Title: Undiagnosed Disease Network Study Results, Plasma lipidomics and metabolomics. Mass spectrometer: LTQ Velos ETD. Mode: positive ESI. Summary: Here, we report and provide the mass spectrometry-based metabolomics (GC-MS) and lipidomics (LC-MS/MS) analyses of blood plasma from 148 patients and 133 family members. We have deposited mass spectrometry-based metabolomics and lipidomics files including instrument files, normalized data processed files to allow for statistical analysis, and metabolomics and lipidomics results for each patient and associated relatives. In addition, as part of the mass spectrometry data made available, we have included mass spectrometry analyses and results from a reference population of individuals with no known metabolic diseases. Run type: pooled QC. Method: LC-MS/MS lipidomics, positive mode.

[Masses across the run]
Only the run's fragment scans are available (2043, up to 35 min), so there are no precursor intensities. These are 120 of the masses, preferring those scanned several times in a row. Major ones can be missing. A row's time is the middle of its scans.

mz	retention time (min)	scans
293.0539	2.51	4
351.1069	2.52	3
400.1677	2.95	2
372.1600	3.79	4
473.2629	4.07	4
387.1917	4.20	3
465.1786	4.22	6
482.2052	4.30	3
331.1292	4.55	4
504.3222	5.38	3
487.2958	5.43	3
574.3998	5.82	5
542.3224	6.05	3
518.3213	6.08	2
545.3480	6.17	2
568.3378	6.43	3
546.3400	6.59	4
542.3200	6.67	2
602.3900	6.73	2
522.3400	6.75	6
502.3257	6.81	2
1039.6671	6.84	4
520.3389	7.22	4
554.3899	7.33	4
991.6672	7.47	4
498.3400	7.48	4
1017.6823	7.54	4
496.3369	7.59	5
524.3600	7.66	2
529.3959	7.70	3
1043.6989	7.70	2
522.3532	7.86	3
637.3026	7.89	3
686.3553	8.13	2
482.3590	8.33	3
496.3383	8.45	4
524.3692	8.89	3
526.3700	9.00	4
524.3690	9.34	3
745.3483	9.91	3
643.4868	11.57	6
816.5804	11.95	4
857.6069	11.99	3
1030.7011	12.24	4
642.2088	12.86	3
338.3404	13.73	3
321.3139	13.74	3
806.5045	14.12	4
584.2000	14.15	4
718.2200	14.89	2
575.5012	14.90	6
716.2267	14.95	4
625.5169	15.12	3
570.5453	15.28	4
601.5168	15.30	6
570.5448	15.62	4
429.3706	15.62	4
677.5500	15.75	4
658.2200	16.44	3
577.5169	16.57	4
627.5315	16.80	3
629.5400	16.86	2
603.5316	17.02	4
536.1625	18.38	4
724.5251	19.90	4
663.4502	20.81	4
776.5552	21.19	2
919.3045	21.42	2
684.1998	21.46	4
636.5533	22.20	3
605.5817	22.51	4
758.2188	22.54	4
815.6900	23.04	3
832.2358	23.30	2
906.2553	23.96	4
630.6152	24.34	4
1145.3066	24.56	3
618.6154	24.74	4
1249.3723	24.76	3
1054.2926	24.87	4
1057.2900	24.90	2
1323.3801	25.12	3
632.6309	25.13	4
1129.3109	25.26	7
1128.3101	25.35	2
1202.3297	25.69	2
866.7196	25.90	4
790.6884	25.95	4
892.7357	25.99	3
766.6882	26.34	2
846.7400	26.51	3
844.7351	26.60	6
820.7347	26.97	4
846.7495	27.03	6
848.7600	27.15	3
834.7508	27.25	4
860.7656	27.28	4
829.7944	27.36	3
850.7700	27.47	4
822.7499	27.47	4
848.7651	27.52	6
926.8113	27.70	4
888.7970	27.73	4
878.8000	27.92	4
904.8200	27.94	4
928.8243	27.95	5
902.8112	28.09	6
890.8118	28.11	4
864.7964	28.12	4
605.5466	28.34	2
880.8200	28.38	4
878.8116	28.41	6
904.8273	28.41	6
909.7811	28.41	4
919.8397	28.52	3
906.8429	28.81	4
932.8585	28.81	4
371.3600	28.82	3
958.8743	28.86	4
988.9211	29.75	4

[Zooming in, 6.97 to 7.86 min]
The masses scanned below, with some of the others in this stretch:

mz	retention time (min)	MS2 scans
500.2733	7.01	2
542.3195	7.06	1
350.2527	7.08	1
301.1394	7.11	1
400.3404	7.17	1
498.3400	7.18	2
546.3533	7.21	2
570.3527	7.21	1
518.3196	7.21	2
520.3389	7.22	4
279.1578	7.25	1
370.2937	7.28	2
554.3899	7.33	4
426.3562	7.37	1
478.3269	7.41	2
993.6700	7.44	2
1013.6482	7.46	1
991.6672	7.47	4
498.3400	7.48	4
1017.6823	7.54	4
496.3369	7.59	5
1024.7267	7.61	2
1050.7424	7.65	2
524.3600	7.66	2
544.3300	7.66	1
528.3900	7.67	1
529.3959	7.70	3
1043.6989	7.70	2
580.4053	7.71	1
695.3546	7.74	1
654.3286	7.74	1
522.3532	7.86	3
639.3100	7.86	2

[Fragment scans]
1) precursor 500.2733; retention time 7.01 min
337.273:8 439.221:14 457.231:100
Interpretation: A weak lead: LPE 18:2, C23H44NO7P, [M+Na]+. Confidence 0.53.
Assigned peaks: 457.231 C21H39NaO7P+; 439.221 C21H37NaO6P+; 337.273 C21H37O3+

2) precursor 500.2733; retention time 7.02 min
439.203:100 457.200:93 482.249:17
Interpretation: The ion is C23H44NNaO7P+. A better scan would help confirm this. Much of the strong signal is not assigned to this ion.

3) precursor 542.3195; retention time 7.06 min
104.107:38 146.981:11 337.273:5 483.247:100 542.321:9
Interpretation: Ion C26H50NNaO7P+, likely [M+Na]+ of C26H50NO7P; structure open. Confidence 0.97. Likely class: Glycerophospholipids.
Assigned peaks: 542.321 C26H50NNaO7P+ precursor; 483.247 C23H41NaO7P+; 337.273 C21H37O3+; 146.981 C2H5NaO4P+; 104.107 C5H14NO+

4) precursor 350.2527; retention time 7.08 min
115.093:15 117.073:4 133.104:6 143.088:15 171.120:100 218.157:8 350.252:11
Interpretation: Ranked ion formulas (unconfirmed): C18H40NOS2+ 0.13.

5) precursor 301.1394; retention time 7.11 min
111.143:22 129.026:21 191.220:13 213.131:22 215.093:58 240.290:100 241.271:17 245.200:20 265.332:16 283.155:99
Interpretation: The ion is C16H22NaO4+. Another ion of the same compound would help confirm this.

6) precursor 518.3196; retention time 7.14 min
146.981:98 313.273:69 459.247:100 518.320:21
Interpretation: A weak lead: LPC 16:0, C24H50NO7P, [M+Na]+. Confidence 0.64.
Assigned peaks: 518.320 C24H50NNaO7P+ precursor; 459.247 C21H41NaO7P+; 313.273 C19H37O3+; 146.981 C2H5NaO4P+

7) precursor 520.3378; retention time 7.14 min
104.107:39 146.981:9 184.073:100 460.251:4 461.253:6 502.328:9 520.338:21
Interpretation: Ion C26H51NO7P+, likely [M+H]+ of C26H50NO7P; structure open. Confidence 0.95. Likely class: Glycerophospholipids.
Assigned peaks: 520.338 C26H51NO7P+ precursor; 502.328 C26H49NO6P+; 184.073 C5H15NO4P+; 104.107 C5H14NO+

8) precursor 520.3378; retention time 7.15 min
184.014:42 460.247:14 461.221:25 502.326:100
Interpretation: Tentative composition C26H51NO7P+. Confidence 0.50.
Assigned peaks: 502.326 C26H49NO6P+

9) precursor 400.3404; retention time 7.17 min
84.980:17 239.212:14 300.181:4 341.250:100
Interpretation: Tentative composition C23H46NO4+. Much of the strong signal is not assigned to this ion.

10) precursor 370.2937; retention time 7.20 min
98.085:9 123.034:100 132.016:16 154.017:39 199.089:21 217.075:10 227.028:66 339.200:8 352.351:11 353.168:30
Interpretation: Tentative composition C21H40NO4+. A better scan would help confirm this. Much of the strong signal is not assigned to this ion.

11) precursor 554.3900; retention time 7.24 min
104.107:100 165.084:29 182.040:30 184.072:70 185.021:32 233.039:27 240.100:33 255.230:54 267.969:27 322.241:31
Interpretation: Tentative composition C26H57N3O7P+. A better scan would help confirm this. Confidence 0.70.
Assigned peaks: 240.100 C8H19NO5P+; 185.021 C4H10O6P+; 184.072 C5H15NO4P+; 104.107 C5H14NO+

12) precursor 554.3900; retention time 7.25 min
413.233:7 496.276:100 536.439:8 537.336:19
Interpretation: Tentative composition C26H57N3O7P+. A better scan would help confirm this. Much of the strong signal is not assigned to this ion.

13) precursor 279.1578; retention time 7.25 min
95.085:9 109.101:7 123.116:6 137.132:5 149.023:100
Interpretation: Tentatively Dibutyl phthalate, CCCCOC(=O)c1ccccc1C(=O)OCCCC or a related isomer (C16H22O4, [M+H]+). Confidence 0.51. Likely class: Benzene and substituted derivatives.
Assigned peaks: 149.023 C8H5O3+; 137.132 C10H17+; 123.116 C9H15+; 109.101 C8H13+; 95.085 C7H11+

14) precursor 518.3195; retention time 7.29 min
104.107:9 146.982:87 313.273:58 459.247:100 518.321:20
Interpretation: A weak lead: LPC 16:0, C24H50NO7P, [M+Na]+. Confidence 0.64.
Assigned peaks: 518.321 C24H50NNaO7P+ precursor; 459.247 C21H41NaO7P+; 313.273 C19H37O3+; 146.982 C2H5NaO4P+; 104.107 C5H14NO+

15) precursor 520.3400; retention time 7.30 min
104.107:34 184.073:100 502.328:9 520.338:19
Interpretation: Ion C26H51NO7P+, likely [M+H]+ of C26H50NO7P; structure open. Confidence 0.97. Likely class: Glycerophospholipids.
Assigned peaks: 520.338 C26H51NO7P+ precursor; 502.328 C26H49NO6P+; 184.073 C5H15NO4P+; 104.107 C5H14NO+

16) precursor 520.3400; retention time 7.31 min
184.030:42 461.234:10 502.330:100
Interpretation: Tentative composition C26H51NO7P+. A better scan would help confirm this. Confidence 0.53.
Assigned peaks: 502.330 C26H49NO6P+

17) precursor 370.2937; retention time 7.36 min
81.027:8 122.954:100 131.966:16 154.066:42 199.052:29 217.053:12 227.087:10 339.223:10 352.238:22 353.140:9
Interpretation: Tentative composition C21H40NO4+. A better scan would help confirm this. Much of the strong signal is not assigned to this ion.

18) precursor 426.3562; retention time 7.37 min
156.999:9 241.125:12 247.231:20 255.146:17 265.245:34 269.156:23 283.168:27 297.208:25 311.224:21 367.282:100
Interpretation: Tentative composition C25H48NO4+.

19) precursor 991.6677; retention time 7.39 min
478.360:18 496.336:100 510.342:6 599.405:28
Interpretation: The ion is C48H101N2O14P2+. A better scan would help confirm this. Confidence 0.96.

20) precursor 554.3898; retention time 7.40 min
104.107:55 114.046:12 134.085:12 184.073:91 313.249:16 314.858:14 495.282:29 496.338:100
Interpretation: Tentative composition C26H57N3O7P+. Confidence 0.72.
Assigned peaks: 496.338 C24H51NO7P+; 313.249 C17H33N2O3+; 184.073 C5H15NO4P+; 104.107 C5H14NO+

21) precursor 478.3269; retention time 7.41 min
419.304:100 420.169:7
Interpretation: The ion is C24H49NO6P+. A better scan would help confirm this.

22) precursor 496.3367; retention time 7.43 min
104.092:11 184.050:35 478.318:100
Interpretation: The ion is C24H51NO7P+. Another ion of the same compound would help confirm this. Much of the strong signal is not assigned to this ion.

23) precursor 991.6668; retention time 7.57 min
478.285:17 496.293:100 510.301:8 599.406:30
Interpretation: The ion is C48H101N2O14P2+. A better scan would help confirm this. Confidence 0.97.
Assigned peaks: 496.293 C23H48NO6P2+

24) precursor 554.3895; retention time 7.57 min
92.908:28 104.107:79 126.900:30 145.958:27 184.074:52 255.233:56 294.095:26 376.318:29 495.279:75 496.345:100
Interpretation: Tentative composition C26H57N3O7P+. A better scan would help confirm this.

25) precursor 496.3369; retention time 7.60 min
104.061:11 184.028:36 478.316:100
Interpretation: Tentative composition C24H51NO7P+. Much of the strong signal is not assigned to this ion.

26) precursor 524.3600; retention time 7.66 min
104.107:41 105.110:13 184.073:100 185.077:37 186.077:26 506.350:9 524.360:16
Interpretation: Tentative composition C26H53NO7P+. The selected precursor is its M+2 isotope peak. Confidence 0.79.

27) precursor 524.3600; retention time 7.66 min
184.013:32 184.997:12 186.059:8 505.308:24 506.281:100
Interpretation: The ion is C26H53NO7P+. The selected precursor is its M+2 isotope peak.

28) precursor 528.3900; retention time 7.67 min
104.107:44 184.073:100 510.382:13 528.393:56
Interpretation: Mass differences fit H2O to 510.382. Small ions: 104.107 C5H14NO+. Possible markers: 104.107 (choline).

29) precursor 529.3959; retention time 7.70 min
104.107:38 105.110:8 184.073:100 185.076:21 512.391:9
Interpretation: Ranked ion formulas (unconfirmed): C25H58N2O7P+ 0.11. Small ions: 104.107 C5H14NO+. Possible markers: 104.107 (choline).

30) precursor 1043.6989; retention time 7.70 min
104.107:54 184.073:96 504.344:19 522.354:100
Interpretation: The ion is C52H105N2O14P2+. Confidence 0.99. Likely class: Glycerophospholipids.
Assigned peaks: 184.073 C5H15NO4P+; 104.107 C5H14NO+

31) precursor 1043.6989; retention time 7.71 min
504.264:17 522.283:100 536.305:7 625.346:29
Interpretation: The ion is C52H105N2O14P2+. A better scan would help confirm this. Much of the strong signal is not assigned to this ion.

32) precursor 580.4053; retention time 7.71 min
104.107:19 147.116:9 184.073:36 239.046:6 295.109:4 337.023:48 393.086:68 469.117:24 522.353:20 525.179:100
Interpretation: Tentative composition C28H59N3O7P+. A better scan would help confirm this. Much of the strong signal is not assigned to this ion.

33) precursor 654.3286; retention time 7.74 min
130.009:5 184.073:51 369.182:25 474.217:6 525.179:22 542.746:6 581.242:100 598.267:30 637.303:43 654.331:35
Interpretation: Tentative composition C33H54NO8P2+. Confidence 0.62.
Assigned peaks: 654.331 C33H54NO8P2+ precursor; 637.303 C33H51O8P2+; 598.267 C29H46NO8P2+; 581.242 C29H43O8P2+; 525.179 C25H35O8P2+; 474.217 C22H38NO6P2+; 369.182 C19H30O5P+; 184.073 C5H15NO4P+

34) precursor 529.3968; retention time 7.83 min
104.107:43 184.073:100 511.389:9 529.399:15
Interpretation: Ranked ion formulas (unconfirmed): C25H58N2O7P+ 0.26. Small ions: 104.107 C5H14NO+. Possible markers: 104.107 (choline).

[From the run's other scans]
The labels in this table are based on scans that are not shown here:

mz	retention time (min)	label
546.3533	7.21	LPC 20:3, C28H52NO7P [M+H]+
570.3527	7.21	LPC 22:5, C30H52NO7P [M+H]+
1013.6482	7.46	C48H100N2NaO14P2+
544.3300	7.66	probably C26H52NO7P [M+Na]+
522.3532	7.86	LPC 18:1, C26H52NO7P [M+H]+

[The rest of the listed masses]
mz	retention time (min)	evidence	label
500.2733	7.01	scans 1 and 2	tentatively LPE 18:2, C23H44NO7P [M+Na]+
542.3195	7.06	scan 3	probably C26H50NO7P [M+Na]+
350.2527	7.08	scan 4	no label
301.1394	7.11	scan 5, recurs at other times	probably C16H22NaO4+ (perhaps background, or a peak's tail)
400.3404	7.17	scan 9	tentatively C23H46NO4+ (the spectrum may be mixed)
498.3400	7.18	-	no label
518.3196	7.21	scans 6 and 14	tentatively LPC 16:0, C24H50NO7P [M+Na]+
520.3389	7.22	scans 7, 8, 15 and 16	probably C26H50NO7P [M+H]+
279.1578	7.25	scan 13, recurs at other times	tentatively Dibutyl phthalate or an isomer, C16H22O4 [M+H]+, usually a lab contaminant (perhaps background, or a peak's tail)
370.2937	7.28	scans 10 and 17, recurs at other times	tentatively C21H40NO4+ (the spectrum may be mixed) (perhaps background, or a peak's tail)
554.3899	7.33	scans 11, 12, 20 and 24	tentatively C26H57N3O7P+
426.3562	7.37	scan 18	tentatively C25H48NO4+
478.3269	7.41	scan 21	probably C24H49NO6P+
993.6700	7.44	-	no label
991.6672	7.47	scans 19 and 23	probably C48H101N2O14P2+
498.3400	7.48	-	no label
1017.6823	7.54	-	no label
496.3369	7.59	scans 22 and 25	probably C24H51NO7P+ (the spectrum may be mixed)
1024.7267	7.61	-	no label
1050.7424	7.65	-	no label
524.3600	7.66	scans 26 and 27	perhaps an isotope peak of C26H53NO7P+
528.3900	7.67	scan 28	no label
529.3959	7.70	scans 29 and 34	no label
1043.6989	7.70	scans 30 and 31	C52H105N2O14P2+
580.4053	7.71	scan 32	tentatively C28H59N3O7P+ (the spectrum may be mixed)
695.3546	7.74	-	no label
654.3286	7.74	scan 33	tentatively C33H54NO8P2+
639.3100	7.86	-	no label